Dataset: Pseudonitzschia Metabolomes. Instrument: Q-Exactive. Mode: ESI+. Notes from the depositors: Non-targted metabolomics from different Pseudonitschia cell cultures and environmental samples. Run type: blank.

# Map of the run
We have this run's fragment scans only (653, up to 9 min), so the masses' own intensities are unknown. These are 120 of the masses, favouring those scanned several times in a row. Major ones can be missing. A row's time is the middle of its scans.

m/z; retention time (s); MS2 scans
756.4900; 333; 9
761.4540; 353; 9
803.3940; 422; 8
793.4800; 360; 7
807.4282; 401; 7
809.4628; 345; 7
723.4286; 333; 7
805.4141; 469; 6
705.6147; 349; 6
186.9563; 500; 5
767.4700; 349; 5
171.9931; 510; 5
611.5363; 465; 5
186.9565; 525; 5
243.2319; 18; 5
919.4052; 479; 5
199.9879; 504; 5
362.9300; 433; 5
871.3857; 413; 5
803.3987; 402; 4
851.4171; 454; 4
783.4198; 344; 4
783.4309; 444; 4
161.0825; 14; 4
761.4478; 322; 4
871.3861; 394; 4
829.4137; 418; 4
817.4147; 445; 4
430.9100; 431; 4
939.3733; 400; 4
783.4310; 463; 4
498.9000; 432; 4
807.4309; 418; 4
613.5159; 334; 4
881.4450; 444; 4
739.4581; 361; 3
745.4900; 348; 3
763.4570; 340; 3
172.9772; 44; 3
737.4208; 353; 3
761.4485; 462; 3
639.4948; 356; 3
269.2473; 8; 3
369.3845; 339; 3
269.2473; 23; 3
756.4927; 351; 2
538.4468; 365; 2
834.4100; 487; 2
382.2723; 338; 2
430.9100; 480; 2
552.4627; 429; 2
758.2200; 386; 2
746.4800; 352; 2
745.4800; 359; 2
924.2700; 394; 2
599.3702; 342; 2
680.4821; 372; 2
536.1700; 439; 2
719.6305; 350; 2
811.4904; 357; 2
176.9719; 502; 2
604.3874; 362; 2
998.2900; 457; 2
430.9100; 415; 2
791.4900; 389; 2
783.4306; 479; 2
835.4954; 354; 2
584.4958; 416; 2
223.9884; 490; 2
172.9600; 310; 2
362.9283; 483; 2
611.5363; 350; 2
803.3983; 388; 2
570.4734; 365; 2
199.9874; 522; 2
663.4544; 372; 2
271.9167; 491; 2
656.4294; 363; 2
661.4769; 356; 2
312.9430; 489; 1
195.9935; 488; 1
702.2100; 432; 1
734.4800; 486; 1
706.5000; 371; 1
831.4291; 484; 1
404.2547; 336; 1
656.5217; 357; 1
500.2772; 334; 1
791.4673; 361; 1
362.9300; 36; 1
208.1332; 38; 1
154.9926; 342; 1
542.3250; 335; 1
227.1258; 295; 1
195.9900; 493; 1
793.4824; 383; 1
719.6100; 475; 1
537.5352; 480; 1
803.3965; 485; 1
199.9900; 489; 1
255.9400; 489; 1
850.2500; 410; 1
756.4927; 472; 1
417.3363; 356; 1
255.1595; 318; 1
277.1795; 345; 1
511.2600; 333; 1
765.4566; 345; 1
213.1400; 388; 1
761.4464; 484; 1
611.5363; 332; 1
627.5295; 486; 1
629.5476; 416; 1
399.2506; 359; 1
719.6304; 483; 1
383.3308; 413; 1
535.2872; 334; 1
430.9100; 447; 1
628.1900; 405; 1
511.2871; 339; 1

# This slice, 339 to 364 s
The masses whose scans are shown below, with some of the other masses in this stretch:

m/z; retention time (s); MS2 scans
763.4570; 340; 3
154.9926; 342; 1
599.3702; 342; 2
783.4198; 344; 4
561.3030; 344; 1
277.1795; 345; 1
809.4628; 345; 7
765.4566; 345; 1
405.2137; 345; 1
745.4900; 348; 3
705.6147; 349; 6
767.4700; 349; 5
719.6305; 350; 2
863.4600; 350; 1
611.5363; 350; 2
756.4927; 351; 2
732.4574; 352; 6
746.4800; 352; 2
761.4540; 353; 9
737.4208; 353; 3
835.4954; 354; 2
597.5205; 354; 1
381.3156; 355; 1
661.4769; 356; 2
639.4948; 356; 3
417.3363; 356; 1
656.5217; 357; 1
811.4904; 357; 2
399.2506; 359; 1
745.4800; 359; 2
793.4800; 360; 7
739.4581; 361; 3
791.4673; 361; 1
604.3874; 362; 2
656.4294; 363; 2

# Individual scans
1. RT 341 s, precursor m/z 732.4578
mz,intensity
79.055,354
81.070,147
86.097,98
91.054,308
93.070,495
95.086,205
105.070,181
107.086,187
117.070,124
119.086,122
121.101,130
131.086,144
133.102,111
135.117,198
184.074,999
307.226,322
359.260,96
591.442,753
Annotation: Ion formula C41H67NO8P+; adduct and structure open. Estimated probability 0.98. Likely class: Glycerophospholipids.
Peak formulas, by exact mass:
- m/z 591.442 C39H59O4+
- m/z 307.226 C19H31O3+
- m/z 184.074 C5H15NO4P+
- m/z 135.117 C10H15+
- m/z 133.102 C10H13+
- m/z 131.086 C10H11+
- m/z 121.101 C9H13+
- m/z 119.086 C9H11+
- m/z 117.070 C9H9+
- m/z 107.086 C8H11+
- m/z 105.070 C8H9+
- m/z 95.086 C7H11+
- m/z 93.070 C7H9+
- m/z 91.054 C7H7+
- m/z 86.097 C5H12N+
- m/z 81.070 C6H9+
- m/z 79.055 C6H7+

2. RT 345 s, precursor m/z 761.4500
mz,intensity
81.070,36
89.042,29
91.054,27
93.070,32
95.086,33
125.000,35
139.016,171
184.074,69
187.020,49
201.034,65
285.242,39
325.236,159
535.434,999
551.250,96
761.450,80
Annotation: A weak lead: SQDG 28:0, C37H70O12S, [M+Na]+. A better scan would help confirm this. Estimated probability 0.65.
Peak formulas, by exact mass:
- m/z 761.450 C37H70NaO12S+ (precursor)
- m/z 551.250 C23H44NaO11S+
- m/z 535.434 C31H60NaO5+
- m/z 325.236 C17H34NaO4+

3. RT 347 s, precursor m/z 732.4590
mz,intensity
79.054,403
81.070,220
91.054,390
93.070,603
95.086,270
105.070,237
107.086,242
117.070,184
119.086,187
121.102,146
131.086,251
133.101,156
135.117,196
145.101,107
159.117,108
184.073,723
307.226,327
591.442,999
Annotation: Ion formula C41H67NO8P+; adduct and structure open. Estimated probability 0.98.
Peak formulas, by exact mass:
- m/z 591.442 C39H59O4+
- m/z 307.226 C19H31O3+
- m/z 184.073 C5H15NO4P+
- m/z 159.117 C12H15+
- m/z 145.101 C11H13+
- m/z 135.117 C10H15+
- m/z 133.101 C10H13+
- m/z 131.086 C10H11+
- m/z 121.102 C9H13+
- m/z 119.086 C9H11+
- m/z 117.070 C9H9+
- m/z 107.086 C8H11+
- m/z 105.070 C8H9+
- m/z 95.086 C7H11+
- m/z 93.070 C7H9+
- m/z 91.054 C7H7+
- m/z 81.070 C6H9+
- m/z 79.054 C6H7+

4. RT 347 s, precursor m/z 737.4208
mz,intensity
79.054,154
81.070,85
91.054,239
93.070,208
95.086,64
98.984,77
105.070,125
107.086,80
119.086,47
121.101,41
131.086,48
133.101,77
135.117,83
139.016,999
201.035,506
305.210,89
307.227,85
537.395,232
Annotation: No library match. No formula scored well. By mass alone: 135.117 C10H15+, 133.101 C10H13+, 107.086 C8H11+, 105.070 C8H9+, 95.086 C7H11+, 93.070 C7H9+, 91.054 C7H7+, 81.070 C6H9+, 79.054 C6H7+. Commonly read as 91.054 (benzyl or tropylium), though other structures fit.

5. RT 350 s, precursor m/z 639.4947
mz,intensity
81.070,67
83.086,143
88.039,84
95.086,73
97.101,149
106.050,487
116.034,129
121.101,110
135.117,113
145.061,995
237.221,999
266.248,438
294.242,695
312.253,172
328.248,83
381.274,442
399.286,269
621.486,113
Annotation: C36H67N2O7+; most likely C36H66N2O7 as [M+H]+. No structure assigned. Estimated probability 0.99. Likely class: Carboxylic acids and derivatives.
Peak formulas, by exact mass:
- m/z 621.486 C36H65N2O6+ (loss of H2O)
- m/z 399.286 C21H39N2O5+
- m/z 381.274 C21H37N2O4+
- m/z 328.248 C18H34NO4+
- m/z 294.242 C18H32NO2+
- m/z 266.248 C17H32NO+
- m/z 237.221 C16H29O+
- m/z 145.061 C5H9N2O3+
- m/z 135.117 C10H15+
- m/z 121.101 C9H13+
- m/z 116.034 C4H6NO3+
- m/z 106.050 C3H8NO3+
- m/z 97.101 C7H13+
- m/z 95.086 C7H11+
- m/z 88.039 C3H6NO2+
- m/z 83.086 C6H11+
- m/z 81.070 C6H9+

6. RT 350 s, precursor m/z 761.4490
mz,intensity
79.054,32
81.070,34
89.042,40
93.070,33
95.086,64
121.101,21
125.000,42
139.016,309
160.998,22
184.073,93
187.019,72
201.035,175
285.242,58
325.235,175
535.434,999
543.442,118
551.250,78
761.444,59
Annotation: A weak lead: SQDG 28:0, C37H70O12S, [M+Na]+. A better scan would help confirm this. Estimated probability 0.67.
Peak formulas, by exact mass:
- m/z 761.444 C37H70NaO12S+ (precursor)
- m/z 551.250 C23H44NaO11S+
- m/z 543.442 C35H59O4+
- m/z 535.434 C31H60NaO5+
- m/z 325.235 C17H34NaO4+
- m/z 95.086 C7H11+
- m/z 89.042 C4H9S+

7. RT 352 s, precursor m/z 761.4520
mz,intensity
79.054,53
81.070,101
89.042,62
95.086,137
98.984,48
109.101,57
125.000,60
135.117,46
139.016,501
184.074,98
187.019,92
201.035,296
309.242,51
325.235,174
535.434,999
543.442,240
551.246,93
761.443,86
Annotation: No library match. No formula scored well. By mass alone: 109.101 C8H13+, 95.086 C7H11+, 81.070 C6H9+, 79.054 C6H7+.

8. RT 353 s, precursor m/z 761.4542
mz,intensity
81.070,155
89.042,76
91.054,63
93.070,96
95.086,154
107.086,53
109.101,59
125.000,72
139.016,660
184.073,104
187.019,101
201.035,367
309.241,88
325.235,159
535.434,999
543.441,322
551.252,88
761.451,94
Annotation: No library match. No formula scored well. By mass alone: 109.101 C8H13+, 107.086 C8H11+, 95.086 C7H11+, 93.070 C7H9+, 91.054 C7H7+, 81.070 C6H9+.

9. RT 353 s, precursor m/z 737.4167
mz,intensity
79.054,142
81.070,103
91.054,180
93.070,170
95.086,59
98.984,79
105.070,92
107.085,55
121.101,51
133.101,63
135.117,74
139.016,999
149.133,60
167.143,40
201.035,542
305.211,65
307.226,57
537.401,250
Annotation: Ion formula C41H63NaO8P+; adduct and structure open. This ion alone may not settle the call. Estimated probability 0.92.
Peak formulas, by exact mass:
- m/z 305.211 C19H29O3+
- m/z 167.143 C11H19O+
- m/z 149.133 C11H17+
- m/z 135.117 C10H15+
- m/z 133.101 C10H13+
- m/z 121.101 C9H13+
- m/z 107.085 C8H11+
- m/z 105.070 C8H9+
- m/z 95.086 C7H11+
- m/z 93.070 C7H9+
- m/z 91.054 C7H7+
- m/z 81.070 C6H9+
- m/z 79.054 C6H7+

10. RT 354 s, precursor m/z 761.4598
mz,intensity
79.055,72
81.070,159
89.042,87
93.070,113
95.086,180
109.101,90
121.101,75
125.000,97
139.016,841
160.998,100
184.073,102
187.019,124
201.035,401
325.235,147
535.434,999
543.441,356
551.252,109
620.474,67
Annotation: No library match. No formula scored well. By mass alone: 121.101 C9H13+, 109.101 C8H13+, 95.086 C7H11+, 93.070 C7H9+, 81.070 C6H9+, 79.055 C6H7+.

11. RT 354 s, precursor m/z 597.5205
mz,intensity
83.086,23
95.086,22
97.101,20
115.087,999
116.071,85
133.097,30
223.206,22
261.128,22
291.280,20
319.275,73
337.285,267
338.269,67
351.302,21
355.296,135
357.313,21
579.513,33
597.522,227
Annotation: C35H69N2O5+; most likely C35H68N2O5 as [M+H]+. No structure assigned. Estimated probability 0.99. Likely class: Carboxylic acids and derivatives.
Peak formulas, by exact mass:
- m/z 597.522 C35H69N2O5+ (precursor)
- m/z 355.296 C20H39N2O3+
- m/z 338.269 C20H36NO3+
- m/z 337.285 C20H37N2O2+
- m/z 319.275 C20H35N2O+
- m/z 116.071 C5H10NO2+
- m/z 115.087 C5H11N2O+
Ranked candidates for C35H68N2O5 [M+H]+:
- CCCCCCCCCCCCC(CC(=O)NC(CCCN)C(=O)O)OC(=O)CCCCCCCCCCCC(C)C (in silico) 0.07
- CC(C)CCCCCCCCCCCC(=O)OC(CCCCCCCCCC(C)C)CC(=O)NC(CCCN)C(=O)O (in silico) 0.05
- other 0.88

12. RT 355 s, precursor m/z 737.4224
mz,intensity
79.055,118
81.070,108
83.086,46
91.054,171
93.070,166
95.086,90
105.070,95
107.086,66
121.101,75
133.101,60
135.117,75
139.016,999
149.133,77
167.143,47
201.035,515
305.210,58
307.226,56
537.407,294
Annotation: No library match. No formula scored well. By mass alone: 149.133 C11H17+, 135.117 C10H15+, 133.101 C10H13+, 121.101 C9H13+, 107.086 C8H11+, 105.070 C8H9+, 95.086 C7H11+, 93.070 C7H9+, 91.054 C7H7+, 81.070 C6H9+, 79.055 C6H7+. Commonly read as 91.054 (benzyl or tropylium), though other structures fit.

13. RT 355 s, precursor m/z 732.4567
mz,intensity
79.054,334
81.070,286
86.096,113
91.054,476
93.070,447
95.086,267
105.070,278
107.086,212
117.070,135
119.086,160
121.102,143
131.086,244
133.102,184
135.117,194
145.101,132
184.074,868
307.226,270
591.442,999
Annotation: Ion formula C41H67NO8P+; adduct and structure open. Estimated probability 0.98. Likely class: Glycerophospholipids.
Peak formulas, by exact mass:
- m/z 591.442 C39H59O4+
- m/z 307.226 C19H31O3+
- m/z 184.074 C5H15NO4P+
- m/z 145.101 C11H13+
- m/z 135.117 C10H15+
- m/z 133.102 C10H13+
- m/z 131.086 C10H11+
- m/z 121.102 C9H13+
- m/z 119.086 C9H11+
- m/z 117.070 C9H9+
- m/z 107.086 C8H11+
- m/z 105.070 C8H9+
- m/z 95.086 C7H11+
- m/z 93.070 C7H9+
- m/z 91.054 C7H7+
- m/z 86.096 C5H12N+
- m/z 81.070 C6H9+
- m/z 79.054 C6H7+

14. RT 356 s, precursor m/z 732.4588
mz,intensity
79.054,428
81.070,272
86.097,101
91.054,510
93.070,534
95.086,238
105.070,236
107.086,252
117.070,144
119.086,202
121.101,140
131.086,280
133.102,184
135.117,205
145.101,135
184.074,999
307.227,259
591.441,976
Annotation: Ion formula C41H67NO8P+; adduct and structure open. Estimated probability 0.98. Likely class: Glycerophospholipids.
Peak formulas, by exact mass:
- m/z 591.441 C39H59O4+
- m/z 307.227 C19H31O3+
- m/z 184.074 C5H15NO4P+
- m/z 145.101 C11H13+
- m/z 135.117 C10H15+
- m/z 133.102 C10H13+
- m/z 131.086 C10H11+
- m/z 121.101 C9H13+
- m/z 119.086 C9H11+
- m/z 117.070 C9H9+
- m/z 107.086 C8H11+
- m/z 105.070 C8H9+
- m/z 95.086 C7H11+
- m/z 93.070 C7H9+
- m/z 91.054 C7H7+
- m/z 86.097 C5H12N+
- m/z 81.070 C6H9+
- m/z 79.054 C6H7+

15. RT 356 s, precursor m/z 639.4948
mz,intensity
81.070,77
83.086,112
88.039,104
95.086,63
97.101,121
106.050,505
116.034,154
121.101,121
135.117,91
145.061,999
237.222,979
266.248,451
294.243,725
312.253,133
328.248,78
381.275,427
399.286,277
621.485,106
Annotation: C36H67N2O7+; most likely C36H66N2O7 as [M+H]+. No structure assigned. Estimated probability 0.99.
Peak formulas, by exact mass:
- m/z 621.485 C36H65N2O6+ (loss of H2O)
- m/z 399.286 C21H39N2O5+
- m/z 381.275 C21H37N2O4+
- m/z 328.248 C18H34NO4+
- m/z 312.253 C18H34NO3+
- m/z 294.243 C18H32NO2+
- m/z 266.248 C17H32NO+
- m/z 237.222 C16H29O+
- m/z 145.061 C5H9N2O3+
- m/z 135.117 C10H15+
- m/z 121.101 C9H13+
- m/z 116.034 C4H6NO3+
- m/z 106.050 C3H8NO3+
- m/z 97.101 C7H13+
- m/z 95.086 C7H11+
- m/z 88.039 C3H6NO2+
- m/z 83.086 C6H11+
- m/z 81.070 C6H9+

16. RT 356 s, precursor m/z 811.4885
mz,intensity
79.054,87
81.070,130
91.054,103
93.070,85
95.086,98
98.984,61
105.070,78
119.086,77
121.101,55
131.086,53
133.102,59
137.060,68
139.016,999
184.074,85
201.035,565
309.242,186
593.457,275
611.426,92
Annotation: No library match. No formula scored well. By mass alone: 137.060 C8H9O2+, 133.102 C10H13+, 131.086 C10H11+, 121.101 C9H13+, 119.086 C9H11+, 105.070 C8H9+, 95.086 C7H11+, 93.070 C7H9+, 91.054 C7H7+, 81.070 C6H9+, 79.054 C6H7+.

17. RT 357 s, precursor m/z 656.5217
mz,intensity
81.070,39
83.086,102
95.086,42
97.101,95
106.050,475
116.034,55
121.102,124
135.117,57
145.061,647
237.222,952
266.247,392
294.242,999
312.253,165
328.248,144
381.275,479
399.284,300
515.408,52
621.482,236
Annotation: Appears at about the same time as scan 5, and the two masses fit one molecule, C36H66N2O7, as [M+H]+ there and [M+NH4]+ here. That would make the ion C36H70N3O7+.
Peak formulas, by exact mass:
- m/z 515.408 C33H55O4+
- m/z 381.275 C21H37N2O4+
- m/z 328.248 C18H34NO4+
- m/z 312.253 C18H34NO3+
- m/z 294.242 C18H32NO2+
- m/z 266.247 C17H32NO+
- m/z 237.222 C16H29O+
- m/z 145.061 C5H9N2O3+
- m/z 135.117 C10H15+
- m/z 121.102 C9H13+
- m/z 116.034 C4H6NO3+
- m/z 106.050 C3H8NO3+
- m/z 97.101 C7H13+
- m/z 95.086 C7H11+
- m/z 83.086 C6H11+
Ranked candidates for C36H66N2O7 [M+NH4]+:
- CC(C)CCCCCCCC=CCCC(=O)OC(CCCCCCCCCCC(C)C)CC(=O)NCC(=O)NC(CO)C(=O)O 0.08
- CCCCCC=CCCCCCCCC(=O)OC(CCCCCCCC)CCCCCCC(=O)NCC(=O)NC(CO)C(=O)O 0.05
- CCCCCC=CCCCCCCCC(=O)OC(CCCCCCC)CCCCCCCC(=O)NCC(=O)NC(CO)C(=O)O (in silico) 0.03
- other 0.84

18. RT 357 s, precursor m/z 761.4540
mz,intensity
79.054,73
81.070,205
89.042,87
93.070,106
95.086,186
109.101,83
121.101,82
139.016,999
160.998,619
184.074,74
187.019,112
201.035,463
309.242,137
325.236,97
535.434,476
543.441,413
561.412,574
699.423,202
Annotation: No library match. No formula scored well. By mass alone: 121.101 C9H13+, 109.101 C8H13+, 95.086 C7H11+, 93.070 C7H9+, 81.070 C6H9+, 79.054 C6H7+.

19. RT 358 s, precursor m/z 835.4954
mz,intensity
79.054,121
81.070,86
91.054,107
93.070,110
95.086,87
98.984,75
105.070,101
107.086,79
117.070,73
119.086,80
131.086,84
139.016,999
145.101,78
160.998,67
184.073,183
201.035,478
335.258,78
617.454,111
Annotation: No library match. No formula scored well. By mass alone: 145.101 C11H13+, 131.086 C10H11+, 119.086 C9H11+, 117.070 C9H9+, 107.086 C8H11+, 105.070 C8H9+, 95.086 C7H11+, 93.070 C7H9+, 91.054 C7H7+, 81.070 C6H9+, 79.054 C6H7+.

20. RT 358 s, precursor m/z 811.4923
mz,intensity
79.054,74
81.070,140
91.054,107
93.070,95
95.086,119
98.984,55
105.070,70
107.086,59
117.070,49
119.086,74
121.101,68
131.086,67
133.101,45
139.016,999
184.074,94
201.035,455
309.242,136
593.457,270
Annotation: Best ion formula, uncertain: C38H67N8O11+. The call may need more than this one scan. Estimated probability 0.54.
Peak formulas, by exact mass:
- m/z 309.242 C17H31N3O2+•
- m/z 133.101 C10H13+
- m/z 131.086 C10H11+
- m/z 121.101 C9H13+
- m/z 119.086 C9H11+
- m/z 117.070 C9H9+
- m/z 107.086 C8H11+
- m/z 105.070 C8H9+
- m/z 95.086 C7H11+
- m/z 93.070 C7H9+
- m/z 91.054 C7H7+
- m/z 81.070 C6H9+
- m/z 79.054 C6H7+

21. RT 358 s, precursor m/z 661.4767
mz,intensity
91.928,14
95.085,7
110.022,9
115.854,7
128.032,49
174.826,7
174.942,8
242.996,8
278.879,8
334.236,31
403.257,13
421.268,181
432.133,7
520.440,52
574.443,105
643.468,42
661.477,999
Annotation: Comes out with scan 5, and the two masses fit one molecule, C36H66N2O7, as [M+H]+ there and [M+Na]+ here. Tentatively CC(C)CCCCCCCC=CCCC(=O)OC(CCCCCCCCCCC(C)C)CC(=O)NCC(=O)NC(CO)C(=O)O or a related isomer (C36H66N2O7, [M+Na]+). Estimated probability 0.51. Likely class: Carboxylic acids and derivatives.
Peak formulas, by exact mass:
- m/z 661.477 C36H66N2NaO7+ (precursor)
- m/z 643.468 C36H64N2NaO6+ (loss of H2O)
- m/z 574.443 C33H61NNaO5+ (loss of C3H5NO2)
- m/z 520.440 C35H56N2O+•
- m/z 421.268 C21H38N2NaO5+
- m/z 403.257 C21H36N2NaO4+
- m/z 334.236 C18H33NNaO3+
- m/z 128.032 C3H7NNaO3+
- m/z 110.022 C3H5NNaO2+
- m/z 95.085 C7H11+

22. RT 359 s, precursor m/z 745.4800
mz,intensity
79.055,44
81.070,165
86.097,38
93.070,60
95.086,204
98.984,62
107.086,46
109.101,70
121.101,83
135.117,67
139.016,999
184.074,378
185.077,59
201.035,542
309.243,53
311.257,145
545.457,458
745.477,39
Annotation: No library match. No formula scored well. By mass alone: 135.117 C10H15+, 121.101 C9H13+, 109.101 C8H13+, 95.086 C7H11+, 93.070 C7H9+, 81.070 C6H9+.

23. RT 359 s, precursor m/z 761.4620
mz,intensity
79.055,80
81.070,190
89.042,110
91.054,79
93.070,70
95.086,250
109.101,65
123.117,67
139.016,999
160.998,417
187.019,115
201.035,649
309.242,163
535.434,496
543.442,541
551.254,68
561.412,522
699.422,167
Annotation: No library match. No formula scored well. By mass alone: 123.117 C9H15+, 109.101 C8H13+, 95.086 C7H11+, 93.070 C7H9+, 91.054 C7H7+, 81.070 C6H9+, 79.055 C6H7+.

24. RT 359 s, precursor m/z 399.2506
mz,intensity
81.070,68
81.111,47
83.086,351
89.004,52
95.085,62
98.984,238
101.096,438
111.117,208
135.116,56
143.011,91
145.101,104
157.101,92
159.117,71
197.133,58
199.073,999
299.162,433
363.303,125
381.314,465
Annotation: Best structure, with high confidence: Tri(butoxyethyl)phosphate, CCCCOCCOP(=O)(OCCOCCCC)OCCOCCCC (C18H39O7P, [M+H]+). Estimated probability 0.90. Likely class: Organic phosphoric acids and derivatives.
Peak formulas, by exact mass:
- m/z 299.162 C12H28O6P+ from *OP(=O)(OCCOCCCC)OCCOCCCC
- m/z 199.073 C6H16O5P+
- m/z 197.133 C15H17+
- m/z 159.117 C12H15+
- m/z 157.101 C12H13+
- m/z 145.101 C11H13+
- m/z 143.011 C2H8O5P+
- m/z 111.117 C8H15+
- m/z 101.096 C6H13O+ from *CCOCCCC
- m/z 98.984 H4O4P+
- m/z 95.085 C7H11+
- m/z 83.086 C6H11+
- m/z 81.070 C6H9+
Ranked candidates for C18H39O7P [M+H]+:
- Tri(butoxyethyl)phosphate, CCCCOCCOP(=O)(OCCOCCCC)OCCOCCCC 0.90
- other 0.10

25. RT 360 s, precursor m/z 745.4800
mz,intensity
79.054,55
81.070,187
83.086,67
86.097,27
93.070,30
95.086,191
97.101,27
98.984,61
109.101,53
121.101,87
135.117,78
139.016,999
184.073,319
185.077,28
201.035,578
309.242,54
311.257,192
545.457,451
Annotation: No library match. No formula scored well. By mass alone: 135.117 C10H15+, 121.101 C9H13+, 109.101 C8H13+, 95.086 C7H11+, 83.086 C6H11+, 81.070 C6H9+, 79.054 C6H7+.

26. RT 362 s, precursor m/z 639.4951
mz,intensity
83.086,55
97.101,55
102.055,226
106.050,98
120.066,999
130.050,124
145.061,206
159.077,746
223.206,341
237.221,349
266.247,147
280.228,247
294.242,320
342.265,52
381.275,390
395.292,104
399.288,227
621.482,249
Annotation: Appears at about the same time as scan 21, and together they fit one molecule, C36H66N2O7, as [M+Na]+ there and [M+H]+ here. Tentatively CC(C)CCCCCCCC=CCCC(=O)OC(CCCCCCCCCCC(C)C)CC(=O)NCC(=O)NC(CO)C(=O)O or a related isomer (C36H66N2O7, [M+H]+). Estimated probability 0.51.
Peak formulas, by exact mass:
- m/z 395.292 C22H39N2O4+
- m/z 381.275 C21H37N2O4+
- m/z 342.265 C19H36NO4+
- m/z 280.228 C17H30NO2+
- m/z 266.247 C17H32NO+
- m/z 237.221 C16H29O+
- m/z 223.206 C15H27O+
- m/z 159.077 C6H11N2O3+
- m/z 145.061 C5H9N2O3+
- m/z 130.050 C5H8NO3+
- m/z 120.066 C4H10NO3+
- m/z 106.050 C3H8NO3+
- m/z 102.055 C4H8NO2+
- m/z 97.101 C7H13+
- m/z 83.086 C6H11+
Ranked candidates for C36H66N2O7 [M+H]+:
- CC(C)CCCCCCCC=CCCC(=O)OC(CCCCCCCCCCC(C)C)CC(=O)NCC(=O)NC(CO)C(=O)O 0.40
- COC(=O)C(CO)NC(=O)CNC(=O)CC(CCCCCCCCCC(C)C)OC(=O)CCC=CCCCCCCCC(C)C (in silico) 0.09
- CCCCCC=CCCCCCCCC(=O)OC(CCCCCCCC)CCCCCCC(=O)NCC(=O)NC(CO)C(=O)O 0.07
- other 0.44

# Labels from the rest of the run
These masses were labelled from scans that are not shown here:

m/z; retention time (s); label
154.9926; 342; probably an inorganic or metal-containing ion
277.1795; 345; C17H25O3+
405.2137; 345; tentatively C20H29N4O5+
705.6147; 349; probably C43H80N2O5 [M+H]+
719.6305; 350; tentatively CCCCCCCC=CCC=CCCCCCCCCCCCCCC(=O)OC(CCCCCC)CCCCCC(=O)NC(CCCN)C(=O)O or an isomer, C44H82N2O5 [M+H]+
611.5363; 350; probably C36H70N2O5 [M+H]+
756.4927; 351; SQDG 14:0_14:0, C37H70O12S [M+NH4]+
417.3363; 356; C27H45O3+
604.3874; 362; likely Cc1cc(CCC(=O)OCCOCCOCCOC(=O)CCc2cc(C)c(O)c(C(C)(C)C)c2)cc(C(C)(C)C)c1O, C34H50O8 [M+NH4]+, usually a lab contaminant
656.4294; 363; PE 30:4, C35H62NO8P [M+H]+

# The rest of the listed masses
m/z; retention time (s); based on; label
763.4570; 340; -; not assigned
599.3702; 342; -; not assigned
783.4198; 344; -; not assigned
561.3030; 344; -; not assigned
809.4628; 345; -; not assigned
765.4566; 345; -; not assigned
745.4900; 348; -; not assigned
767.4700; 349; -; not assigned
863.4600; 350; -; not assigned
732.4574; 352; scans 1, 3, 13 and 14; C41H67NO8P+
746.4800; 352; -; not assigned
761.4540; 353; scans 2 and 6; tentatively SQDG 28:0, C37H70O12S [M+Na]+
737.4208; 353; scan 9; probably C41H63NaO8P+
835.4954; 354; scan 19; not assigned
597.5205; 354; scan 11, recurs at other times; probably C35H68N2O5 [M+H]+ (perhaps background, or a peak's tail)
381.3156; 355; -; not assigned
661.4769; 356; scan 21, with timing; probably [M+Na]+ of the molecule that gives 639.4948 (C36H66N2O7)
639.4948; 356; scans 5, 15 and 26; tentatively CC(C)CCCCCCCC=CCCC(=O)OC(CCCCCCCCCCC(C)C)CC(=O)NCC(=O)NC(CO)C(=O)O or an isomer, C36H66N2O7 [M+H]+
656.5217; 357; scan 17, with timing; probably [M+NH4]+ of the molecule that gives 639.4948 (C36H66N2O7)
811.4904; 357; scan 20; tentatively C38H67N8O11+
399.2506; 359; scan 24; Tri(butoxyethyl)phosphate, C18H39O7P [M+H]+, usually a lab contaminant
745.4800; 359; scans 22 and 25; not assigned
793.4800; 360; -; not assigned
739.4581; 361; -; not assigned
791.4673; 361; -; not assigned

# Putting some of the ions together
- At 356 s, 3 masses probably come from one molecule, tentatively CC(C)CCCCCCCC=CCCC(=O)OC(CCCCCCCCCCC(C)C)CC(=O)NCC(=O)NC(CO)C(=O)O or an isomer (C36H66N2O7): 639.4948 [M+H]+, 661.4769 [M+Na]+ and 656.5217 [M+NH4]+.